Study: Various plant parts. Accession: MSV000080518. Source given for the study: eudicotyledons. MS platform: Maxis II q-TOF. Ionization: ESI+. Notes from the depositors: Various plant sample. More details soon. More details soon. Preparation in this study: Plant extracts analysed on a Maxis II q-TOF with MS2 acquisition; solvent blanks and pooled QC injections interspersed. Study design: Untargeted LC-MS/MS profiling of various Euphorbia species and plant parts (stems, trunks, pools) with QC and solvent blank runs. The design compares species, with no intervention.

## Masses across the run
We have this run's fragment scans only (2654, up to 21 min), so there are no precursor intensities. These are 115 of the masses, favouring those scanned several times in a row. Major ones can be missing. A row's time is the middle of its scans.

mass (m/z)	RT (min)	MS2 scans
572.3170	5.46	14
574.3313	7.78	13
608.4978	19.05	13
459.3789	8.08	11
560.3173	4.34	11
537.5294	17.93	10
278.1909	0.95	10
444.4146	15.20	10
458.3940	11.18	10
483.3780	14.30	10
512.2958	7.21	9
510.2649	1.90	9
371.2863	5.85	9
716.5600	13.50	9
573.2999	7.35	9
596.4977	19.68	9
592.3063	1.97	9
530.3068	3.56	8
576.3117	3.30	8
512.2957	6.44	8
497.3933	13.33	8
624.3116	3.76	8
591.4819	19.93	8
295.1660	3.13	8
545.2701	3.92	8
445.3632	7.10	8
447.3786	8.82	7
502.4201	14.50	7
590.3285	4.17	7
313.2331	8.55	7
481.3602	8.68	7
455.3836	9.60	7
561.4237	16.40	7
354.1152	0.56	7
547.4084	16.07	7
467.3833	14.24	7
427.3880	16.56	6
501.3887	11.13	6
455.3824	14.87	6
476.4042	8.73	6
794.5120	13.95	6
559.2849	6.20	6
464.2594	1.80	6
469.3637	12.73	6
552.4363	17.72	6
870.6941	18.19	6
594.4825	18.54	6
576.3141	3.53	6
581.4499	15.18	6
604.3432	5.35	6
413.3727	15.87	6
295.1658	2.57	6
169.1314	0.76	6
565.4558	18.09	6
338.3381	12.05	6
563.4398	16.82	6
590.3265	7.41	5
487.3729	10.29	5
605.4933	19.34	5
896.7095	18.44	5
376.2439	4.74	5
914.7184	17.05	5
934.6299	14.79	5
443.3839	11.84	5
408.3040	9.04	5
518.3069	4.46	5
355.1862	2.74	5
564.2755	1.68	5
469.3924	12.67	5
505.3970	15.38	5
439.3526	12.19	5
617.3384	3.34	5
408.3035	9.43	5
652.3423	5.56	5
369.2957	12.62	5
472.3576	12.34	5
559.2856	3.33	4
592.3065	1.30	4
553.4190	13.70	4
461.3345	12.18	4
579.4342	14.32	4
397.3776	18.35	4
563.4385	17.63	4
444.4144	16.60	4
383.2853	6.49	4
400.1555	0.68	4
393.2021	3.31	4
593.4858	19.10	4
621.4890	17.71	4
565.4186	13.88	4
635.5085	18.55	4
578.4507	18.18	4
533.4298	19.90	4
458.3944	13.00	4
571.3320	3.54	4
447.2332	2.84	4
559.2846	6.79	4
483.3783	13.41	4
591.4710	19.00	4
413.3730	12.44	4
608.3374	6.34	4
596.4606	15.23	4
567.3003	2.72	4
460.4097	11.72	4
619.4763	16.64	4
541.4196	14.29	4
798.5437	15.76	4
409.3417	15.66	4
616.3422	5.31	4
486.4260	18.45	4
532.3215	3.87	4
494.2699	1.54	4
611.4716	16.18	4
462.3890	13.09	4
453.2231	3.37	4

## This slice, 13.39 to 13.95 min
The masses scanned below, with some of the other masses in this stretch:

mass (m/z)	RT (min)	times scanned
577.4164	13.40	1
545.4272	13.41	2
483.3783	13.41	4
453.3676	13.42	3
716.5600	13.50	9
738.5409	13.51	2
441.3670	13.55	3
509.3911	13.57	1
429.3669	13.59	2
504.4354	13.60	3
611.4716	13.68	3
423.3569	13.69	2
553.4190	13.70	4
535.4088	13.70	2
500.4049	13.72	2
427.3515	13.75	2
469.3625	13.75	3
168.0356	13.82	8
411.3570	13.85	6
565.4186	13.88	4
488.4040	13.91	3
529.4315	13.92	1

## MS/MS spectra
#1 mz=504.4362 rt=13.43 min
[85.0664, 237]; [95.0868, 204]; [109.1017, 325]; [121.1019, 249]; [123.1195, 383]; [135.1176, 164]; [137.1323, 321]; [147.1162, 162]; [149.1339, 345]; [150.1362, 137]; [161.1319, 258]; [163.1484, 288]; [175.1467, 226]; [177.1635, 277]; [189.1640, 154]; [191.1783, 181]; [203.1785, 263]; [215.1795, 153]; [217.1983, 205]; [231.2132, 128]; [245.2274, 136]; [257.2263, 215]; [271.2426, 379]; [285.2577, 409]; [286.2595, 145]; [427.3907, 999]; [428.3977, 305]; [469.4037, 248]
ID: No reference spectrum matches. No confident formula. By mass alone: 109.1017 C8H13+, 95.0868 C7H11+, 85.0664 C5H9O+.

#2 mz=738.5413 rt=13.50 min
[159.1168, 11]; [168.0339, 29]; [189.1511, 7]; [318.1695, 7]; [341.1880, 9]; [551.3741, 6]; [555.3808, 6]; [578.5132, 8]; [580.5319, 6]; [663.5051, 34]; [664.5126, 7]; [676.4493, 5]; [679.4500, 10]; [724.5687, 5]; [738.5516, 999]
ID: Composition C40H77NNaO9+; not identified further. This ion alone may not settle the call.

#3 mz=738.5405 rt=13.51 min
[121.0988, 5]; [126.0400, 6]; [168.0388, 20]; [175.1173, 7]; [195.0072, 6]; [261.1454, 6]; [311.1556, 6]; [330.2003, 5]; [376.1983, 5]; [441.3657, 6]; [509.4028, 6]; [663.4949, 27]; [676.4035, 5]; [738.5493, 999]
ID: Best ion formula, uncertain: C40H77NNaO9+. This ion alone may not settle the call. Confidence 0.89.
Peak formulas, by exact mass: 126.0400 C2H8NO5+ | 376.1983 C17H30NO8+ | 441.3657 C28H50NaO2+ | 509.4028 C27H57O8+ | 738.5493 precursor

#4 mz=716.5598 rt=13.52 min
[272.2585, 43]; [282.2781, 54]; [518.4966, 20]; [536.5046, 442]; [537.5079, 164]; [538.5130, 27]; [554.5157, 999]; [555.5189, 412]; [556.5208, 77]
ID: Lipid HexCer 34:0;O4 (C40H79NO10, [M+H-H2O]+); chains and positions are not fixed. Confidence 0.97.
Peak formulas, by exact mass: 272.2585 C16H34NO2+ | 282.2781 C18H36NO+ | 536.5046 C34H66NO3+ (loss of C6H12O6) | 554.5157 C34H68NO4+ (loss of C6H10O5)

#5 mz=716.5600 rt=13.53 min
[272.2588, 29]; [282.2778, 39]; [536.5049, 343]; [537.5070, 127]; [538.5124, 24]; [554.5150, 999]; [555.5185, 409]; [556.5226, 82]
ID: Lipid HexCer 34:0;O4 (C40H79NO10, [M+H-H2O]+); chains and positions are not fixed. Confidence 0.97.
Peak formulas, by exact mass: 536.5049 C34H66NO3+ (loss of C6H12O6) | 554.5150 C34H68NO4+ (loss of C6H10O5)

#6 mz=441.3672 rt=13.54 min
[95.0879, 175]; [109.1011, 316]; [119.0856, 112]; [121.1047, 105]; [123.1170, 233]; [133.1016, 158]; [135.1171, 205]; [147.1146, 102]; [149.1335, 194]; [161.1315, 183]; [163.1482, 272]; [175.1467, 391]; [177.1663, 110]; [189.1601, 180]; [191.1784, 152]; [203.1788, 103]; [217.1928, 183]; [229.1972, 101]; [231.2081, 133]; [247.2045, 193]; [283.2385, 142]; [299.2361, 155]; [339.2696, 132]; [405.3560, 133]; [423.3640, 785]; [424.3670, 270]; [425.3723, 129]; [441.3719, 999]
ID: Composition C30H49O2+; not identified further. A better scan would help confirm this. Confidence 0.94.
Peak formulas, by exact mass: 109.1011 C8H13+ | 119.0856 C9H11+ | 133.1016 C10H13+ | 203.1788 C15H23+ | 217.1928 C16H25+ | 229.1972 C17H25+ | 231.2081 C17H27+ | 247.2045 C17H27O+ (loss of C13H22O) | 283.2385 C21H31+ (loss of C9H18O2) | 299.2361 C21H31O+ (loss of C9H18O) | 339.2696 C24H35O+ (loss of C6H14O) | 423.3640 C30H47O+ (loss of H2O) | 441.3719 precursor

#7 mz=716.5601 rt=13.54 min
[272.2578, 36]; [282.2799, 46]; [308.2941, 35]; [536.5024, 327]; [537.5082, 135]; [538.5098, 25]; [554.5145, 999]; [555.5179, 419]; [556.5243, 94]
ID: Lipid HexCer 34:0;O4 (C40H79NO10, [M+H-H2O]+); chains and positions are not fixed. Confidence 0.97.
Peak formulas, by exact mass: 282.2799 C18H36NO+ | 536.5024 C34H66NO3+ (loss of C6H12O6) | 554.5145 C34H68NO4+ (loss of C6H10O5)

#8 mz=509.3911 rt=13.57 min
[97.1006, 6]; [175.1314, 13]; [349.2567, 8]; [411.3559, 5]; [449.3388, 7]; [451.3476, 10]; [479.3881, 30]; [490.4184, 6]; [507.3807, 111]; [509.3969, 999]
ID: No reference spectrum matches. Formula candidates: C29H53N2O5+ 0.12. By mass alone: 97.1006 C7H13+.

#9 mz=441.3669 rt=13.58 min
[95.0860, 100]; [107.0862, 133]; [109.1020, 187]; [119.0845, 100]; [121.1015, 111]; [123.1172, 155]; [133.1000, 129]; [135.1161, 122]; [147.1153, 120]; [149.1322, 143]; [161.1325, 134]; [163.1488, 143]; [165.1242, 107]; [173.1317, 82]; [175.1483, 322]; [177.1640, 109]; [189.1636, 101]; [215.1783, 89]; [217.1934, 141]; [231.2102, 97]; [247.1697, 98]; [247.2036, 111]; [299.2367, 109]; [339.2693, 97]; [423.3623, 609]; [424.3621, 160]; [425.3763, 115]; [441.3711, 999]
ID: Composition C30H49O2+; not identified further. A better scan would help confirm this. Confidence 0.97.
Peak formulas, by exact mass: 95.0860 C7H11+ | 107.0862 C8H11+ | 109.1020 C8H13+ | 119.0845 C9H11+ | 133.1000 C10H13+ | 147.1153 C11H15+ | 173.1317 C13H17+ | 177.1640 C13H21+ | 189.1636 C14H21+ | 215.1783 C16H23+ | 217.1934 C16H25+ | 231.2102 C17H27+ | 247.1697 C16H23O2+ (loss of C14H26) | 247.2036 C17H27O+ (loss of C13H22O) | 299.2367 C21H31O+ (loss of C9H18O) | 339.2693 C24H35O+ (loss of C6H14O) | 423.3623 C30H47O+ (loss of H2O) | 441.3711 precursor

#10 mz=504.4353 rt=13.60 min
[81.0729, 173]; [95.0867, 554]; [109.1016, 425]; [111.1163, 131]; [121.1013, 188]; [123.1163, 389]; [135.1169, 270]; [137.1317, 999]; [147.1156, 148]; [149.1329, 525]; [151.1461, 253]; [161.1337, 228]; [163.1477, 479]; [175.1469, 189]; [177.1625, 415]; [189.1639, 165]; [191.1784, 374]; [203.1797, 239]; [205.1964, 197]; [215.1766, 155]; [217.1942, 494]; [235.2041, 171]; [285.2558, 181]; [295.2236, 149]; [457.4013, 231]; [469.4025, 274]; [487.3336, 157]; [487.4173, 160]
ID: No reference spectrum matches. Formula candidates: C32H58NO3+ 0.29. By mass alone: 111.1163 C8H15+, 109.1016 C8H13+, 95.0867 C7H11+.

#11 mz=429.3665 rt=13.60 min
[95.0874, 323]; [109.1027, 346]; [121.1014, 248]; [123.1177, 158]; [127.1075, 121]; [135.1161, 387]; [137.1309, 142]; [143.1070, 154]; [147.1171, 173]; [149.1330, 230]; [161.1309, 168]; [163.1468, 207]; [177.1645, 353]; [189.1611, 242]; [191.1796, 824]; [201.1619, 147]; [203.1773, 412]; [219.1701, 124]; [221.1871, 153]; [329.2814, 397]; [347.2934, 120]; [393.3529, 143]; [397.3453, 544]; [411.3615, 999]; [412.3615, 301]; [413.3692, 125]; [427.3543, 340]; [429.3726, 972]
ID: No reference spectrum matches. Formula candidates: C24H49N2O4+ 0.44. By mass alone: 109.1027 C8H13+.

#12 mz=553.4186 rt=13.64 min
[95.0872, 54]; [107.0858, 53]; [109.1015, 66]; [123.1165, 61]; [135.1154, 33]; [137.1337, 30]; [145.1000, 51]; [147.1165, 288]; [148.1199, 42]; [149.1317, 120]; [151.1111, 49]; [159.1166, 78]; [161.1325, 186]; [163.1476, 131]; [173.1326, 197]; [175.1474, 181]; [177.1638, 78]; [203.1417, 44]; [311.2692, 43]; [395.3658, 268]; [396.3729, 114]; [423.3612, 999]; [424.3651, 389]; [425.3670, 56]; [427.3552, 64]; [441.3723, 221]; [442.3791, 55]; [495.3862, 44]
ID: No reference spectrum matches. Formula candidates: C31H57N2O6+ 0.10. By mass alone: 109.1015 C8H13+, 107.0858 C8H11+, 95.0872 C7H11+.

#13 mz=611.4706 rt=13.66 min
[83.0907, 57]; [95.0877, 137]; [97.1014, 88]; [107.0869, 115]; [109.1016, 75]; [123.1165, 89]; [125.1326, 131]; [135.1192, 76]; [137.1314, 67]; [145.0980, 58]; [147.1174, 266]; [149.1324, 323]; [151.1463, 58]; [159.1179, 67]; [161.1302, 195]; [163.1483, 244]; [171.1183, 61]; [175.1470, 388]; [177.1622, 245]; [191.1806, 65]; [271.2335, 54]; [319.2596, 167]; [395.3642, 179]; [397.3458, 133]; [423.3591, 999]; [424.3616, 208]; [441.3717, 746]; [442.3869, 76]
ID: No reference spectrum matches. No confident formula. By mass alone: 125.1326 C9H17+, 109.1016 C8H13+, 107.0869 C8H11+, 97.1014 C7H13+.

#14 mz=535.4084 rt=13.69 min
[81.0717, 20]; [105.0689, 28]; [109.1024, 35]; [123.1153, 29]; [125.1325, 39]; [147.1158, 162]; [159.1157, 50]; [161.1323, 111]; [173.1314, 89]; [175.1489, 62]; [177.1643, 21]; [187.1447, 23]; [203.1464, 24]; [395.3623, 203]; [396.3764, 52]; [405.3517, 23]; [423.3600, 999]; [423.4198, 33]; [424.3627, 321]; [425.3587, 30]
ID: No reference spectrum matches. Formula candidates: C31H55N2O5+ 0.18.

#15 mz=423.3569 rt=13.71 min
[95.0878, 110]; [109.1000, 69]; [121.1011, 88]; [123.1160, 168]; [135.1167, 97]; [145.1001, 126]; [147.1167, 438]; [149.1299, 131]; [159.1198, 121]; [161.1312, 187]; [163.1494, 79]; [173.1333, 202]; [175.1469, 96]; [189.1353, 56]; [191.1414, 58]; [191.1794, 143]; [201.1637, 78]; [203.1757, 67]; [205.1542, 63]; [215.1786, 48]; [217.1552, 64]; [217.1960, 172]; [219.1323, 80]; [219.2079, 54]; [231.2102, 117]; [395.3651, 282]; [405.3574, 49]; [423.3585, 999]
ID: Best ion formula, uncertain: C30H47O+. This ion alone may not settle the call. Confidence 0.85.
Peak formulas, by exact mass: 109.1000 C8H13+ | 145.1001 C11H13+ | 147.1167 C11H15+ | 173.1333 C13H17+ | 191.1414 C13H19O+ | 201.1637 C15H21+ | 215.1786 C16H23+ | 217.1960 C16H25+ | 219.2079 C16H27+ | 231.2102 C17H27+ (loss of C13H20O) | 395.3651 C29H47+ (loss of CO) | 423.3585 precursor

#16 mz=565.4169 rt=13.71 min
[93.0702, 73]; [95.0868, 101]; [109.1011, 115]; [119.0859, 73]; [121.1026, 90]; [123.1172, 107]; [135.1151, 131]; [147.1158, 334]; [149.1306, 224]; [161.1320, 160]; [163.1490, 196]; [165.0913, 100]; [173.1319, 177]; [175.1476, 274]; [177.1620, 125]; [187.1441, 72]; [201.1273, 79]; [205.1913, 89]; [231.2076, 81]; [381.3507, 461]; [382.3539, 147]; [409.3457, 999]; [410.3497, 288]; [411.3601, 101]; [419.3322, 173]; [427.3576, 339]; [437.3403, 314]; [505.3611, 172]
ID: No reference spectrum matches. No confident formula. By mass alone: 95.0868 C7H11+, 93.0702 C7H9+.

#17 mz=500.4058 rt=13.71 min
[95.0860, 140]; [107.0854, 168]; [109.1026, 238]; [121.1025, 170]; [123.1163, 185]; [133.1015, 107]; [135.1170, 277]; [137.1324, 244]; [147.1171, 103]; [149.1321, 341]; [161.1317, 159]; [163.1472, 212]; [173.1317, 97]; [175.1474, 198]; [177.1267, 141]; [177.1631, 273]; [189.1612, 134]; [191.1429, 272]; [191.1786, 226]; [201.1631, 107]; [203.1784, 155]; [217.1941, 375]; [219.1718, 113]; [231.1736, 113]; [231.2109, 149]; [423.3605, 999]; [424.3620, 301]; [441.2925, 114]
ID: C32H50O3, [M+NH4]+: CC(=O)OC1CC(=O)C2(C)C(CCC3(C)C2CCC2C4(C)CCC(C(C)C)=C4CCC23C)C1(C)C or an isomer (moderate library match).
Peak formulas, by exact mass: 95.0860 C7H11+ | 107.0854 C8H11+ | 109.1026 C8H13+ | 133.1015 C10H13+ | 137.1324 C10H17+ | 147.1171 C11H15+ | 173.1317 C13H17+ | 177.1267 C12H17O+ | 177.1631 C13H21+ | 189.1612 C14H21+ | 201.1631 C15H21+ | 203.1784 C15H23+ | 217.1941 C16H25+ | 219.1718 C15H23O+ | 231.2109 C17H27+ | 423.3605 C30H47O+ (loss of C2H7NO2)

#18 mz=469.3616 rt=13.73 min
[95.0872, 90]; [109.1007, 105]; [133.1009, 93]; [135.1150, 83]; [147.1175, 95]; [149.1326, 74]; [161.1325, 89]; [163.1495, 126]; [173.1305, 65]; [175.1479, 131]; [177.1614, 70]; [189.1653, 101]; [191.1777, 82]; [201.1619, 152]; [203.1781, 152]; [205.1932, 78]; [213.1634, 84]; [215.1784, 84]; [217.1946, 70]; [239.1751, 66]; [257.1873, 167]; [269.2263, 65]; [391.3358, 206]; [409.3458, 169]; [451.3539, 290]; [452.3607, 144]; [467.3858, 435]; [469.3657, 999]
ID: Best ion formula, uncertain: C29H50NaO3+. This ion alone may not settle the call. Confidence 0.63.
Peak formulas, by exact mass: 95.0872 C7H11+ | 109.1007 C8H13+ | 133.1009 C10H13+ | 147.1175 C11H15+ | 189.1653 C14H21+ | 451.3539 C29H48NaO2+ (loss of H2O) | 469.3657 precursor

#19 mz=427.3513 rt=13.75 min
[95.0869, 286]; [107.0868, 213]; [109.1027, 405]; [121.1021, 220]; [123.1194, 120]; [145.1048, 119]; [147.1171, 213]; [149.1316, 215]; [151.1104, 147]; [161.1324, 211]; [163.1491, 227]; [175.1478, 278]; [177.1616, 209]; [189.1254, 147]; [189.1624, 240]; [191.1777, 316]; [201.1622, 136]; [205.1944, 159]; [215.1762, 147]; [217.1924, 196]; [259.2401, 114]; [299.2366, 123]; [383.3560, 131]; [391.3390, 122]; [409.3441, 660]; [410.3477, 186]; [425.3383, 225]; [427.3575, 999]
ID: C29H47O2+; most likely C29H46O2 as [M+H]+. No structure assigned. A better scan would help confirm this. Confidence 0.71.
Peak formulas, by exact mass: 95.0869 C7H11+ | 107.0868 C8H11+ | 109.1027 C8H13+ | 147.1171 C11H15+ | 151.1104 C10H15O+ | 177.1616 C13H21+ | 189.1254 C13H17O+ | 189.1624 C14H21+ | 201.1622 C15H21+ | 205.1944 C15H25+ | 217.1924 C16H25+ | 259.2401 C19H31+ (loss of C10H16O2) | 299.2366 C21H31O+ (loss of C8H16O) | 391.3390 C29H43+ (loss of 2 H2O) | 409.3441 C29H45O+ (loss of H2O) | 427.3575 precursor

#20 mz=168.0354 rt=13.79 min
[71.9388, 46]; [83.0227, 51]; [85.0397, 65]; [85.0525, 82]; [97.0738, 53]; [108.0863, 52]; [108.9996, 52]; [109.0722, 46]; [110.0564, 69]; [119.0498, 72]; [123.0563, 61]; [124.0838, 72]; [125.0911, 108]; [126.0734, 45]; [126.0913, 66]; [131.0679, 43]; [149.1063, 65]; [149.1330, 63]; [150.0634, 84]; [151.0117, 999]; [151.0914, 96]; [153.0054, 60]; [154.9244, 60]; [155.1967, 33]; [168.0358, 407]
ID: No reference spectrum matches. No confident formula. By mass alone: 83.0227 C3H3N2O+.

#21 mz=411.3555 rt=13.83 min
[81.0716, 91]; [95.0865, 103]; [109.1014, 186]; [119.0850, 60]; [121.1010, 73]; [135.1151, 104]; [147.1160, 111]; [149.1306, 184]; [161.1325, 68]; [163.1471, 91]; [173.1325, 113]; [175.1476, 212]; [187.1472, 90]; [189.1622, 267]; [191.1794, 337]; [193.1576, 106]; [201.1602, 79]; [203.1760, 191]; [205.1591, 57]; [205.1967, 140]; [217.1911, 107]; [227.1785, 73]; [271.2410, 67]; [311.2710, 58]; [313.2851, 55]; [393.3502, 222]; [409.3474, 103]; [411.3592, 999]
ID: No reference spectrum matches. Formula candidates: C24H47N2O3+ 0.35. By mass alone: 95.0865 C7H11+.

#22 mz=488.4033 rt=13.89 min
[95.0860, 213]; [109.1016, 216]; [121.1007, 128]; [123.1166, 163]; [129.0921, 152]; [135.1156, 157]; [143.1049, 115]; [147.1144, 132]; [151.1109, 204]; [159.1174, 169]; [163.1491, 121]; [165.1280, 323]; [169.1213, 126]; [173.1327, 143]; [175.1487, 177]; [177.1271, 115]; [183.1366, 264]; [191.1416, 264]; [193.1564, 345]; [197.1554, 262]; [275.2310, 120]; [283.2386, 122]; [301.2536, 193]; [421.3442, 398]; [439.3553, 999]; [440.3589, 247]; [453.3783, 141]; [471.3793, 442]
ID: Best ion formula, uncertain: C31H54NO3+. A better scan would help confirm this. Confidence 0.63.
Peak formulas, by exact mass: 95.0860 C7H11+ | 109.1016 C8H13+ | 129.0921 C7H13O2+ | 143.1049 C8H15O2+ | 151.1109 C10H15O+ | 159.1174 C12H15+ | 165.1280 C11H17O+ | 169.1213 C10H17O2+ | 173.1327 C13H17+ | 177.1271 C12H17O+ | 183.1366 C11H19O2+ | 191.1416 C13H19O+ | 193.1564 C13H21O+ | 197.1554 C12H21O2+ | 283.2386 C21H31+ | 301.2536 C21H33O+ (loss of C10H21NO2) | 421.3442 C30H45O+ | 439.3553 C30H47O2+ | 471.3793 C31H51O3+ (loss of NH3)

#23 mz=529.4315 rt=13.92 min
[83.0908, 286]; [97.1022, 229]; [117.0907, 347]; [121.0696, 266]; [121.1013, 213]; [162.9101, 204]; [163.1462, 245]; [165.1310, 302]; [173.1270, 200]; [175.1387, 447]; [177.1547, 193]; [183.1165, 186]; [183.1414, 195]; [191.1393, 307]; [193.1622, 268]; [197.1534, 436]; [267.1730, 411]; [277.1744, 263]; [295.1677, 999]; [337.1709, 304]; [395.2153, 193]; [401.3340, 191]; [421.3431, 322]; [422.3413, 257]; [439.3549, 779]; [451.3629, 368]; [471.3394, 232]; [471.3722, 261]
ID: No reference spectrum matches. No confident formula. By mass alone: 97.1022 C7H13+.

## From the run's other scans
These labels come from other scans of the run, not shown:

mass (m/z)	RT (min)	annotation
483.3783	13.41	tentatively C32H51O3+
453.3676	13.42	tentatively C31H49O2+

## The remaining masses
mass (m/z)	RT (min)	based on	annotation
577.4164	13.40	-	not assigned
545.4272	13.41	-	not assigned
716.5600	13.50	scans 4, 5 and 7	HexCer 34:0;O4, C40H79NO10 [M+H-H2O]+
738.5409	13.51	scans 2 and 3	probably C40H77NNaO9+
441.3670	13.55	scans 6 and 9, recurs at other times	probably C30H49O2+ (perhaps background, or a peak's tail)
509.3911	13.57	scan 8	not assigned
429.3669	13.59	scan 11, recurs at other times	not assigned (perhaps background, or a peak's tail)
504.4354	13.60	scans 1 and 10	not assigned
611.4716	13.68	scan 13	not assigned
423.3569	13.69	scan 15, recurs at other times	tentatively C30H47O+ (perhaps background, or a peak's tail)
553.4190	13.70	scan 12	not assigned
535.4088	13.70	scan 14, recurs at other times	not assigned (perhaps background, or a peak's tail)
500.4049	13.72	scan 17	tentatively CC(=O)OC1CC(=O)C2(C)C(CCC3(C)C2CCC2C4(C)CCC(C(C)C)=C4CCC23C)C1(C)C or an isomer, C32H50O3 [M+NH4]+
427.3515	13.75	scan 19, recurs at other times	probably C29H46O2 [M+H]+ (perhaps background, or a peak's tail)
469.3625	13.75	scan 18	tentatively C29H50NaO3+
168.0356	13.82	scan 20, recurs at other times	not assigned (perhaps background, or a peak's tail)
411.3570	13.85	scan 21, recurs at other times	not assigned (perhaps background, or a peak's tail)
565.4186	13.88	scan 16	not assigned
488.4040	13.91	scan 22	tentatively C31H54NO3+
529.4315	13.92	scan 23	not assigned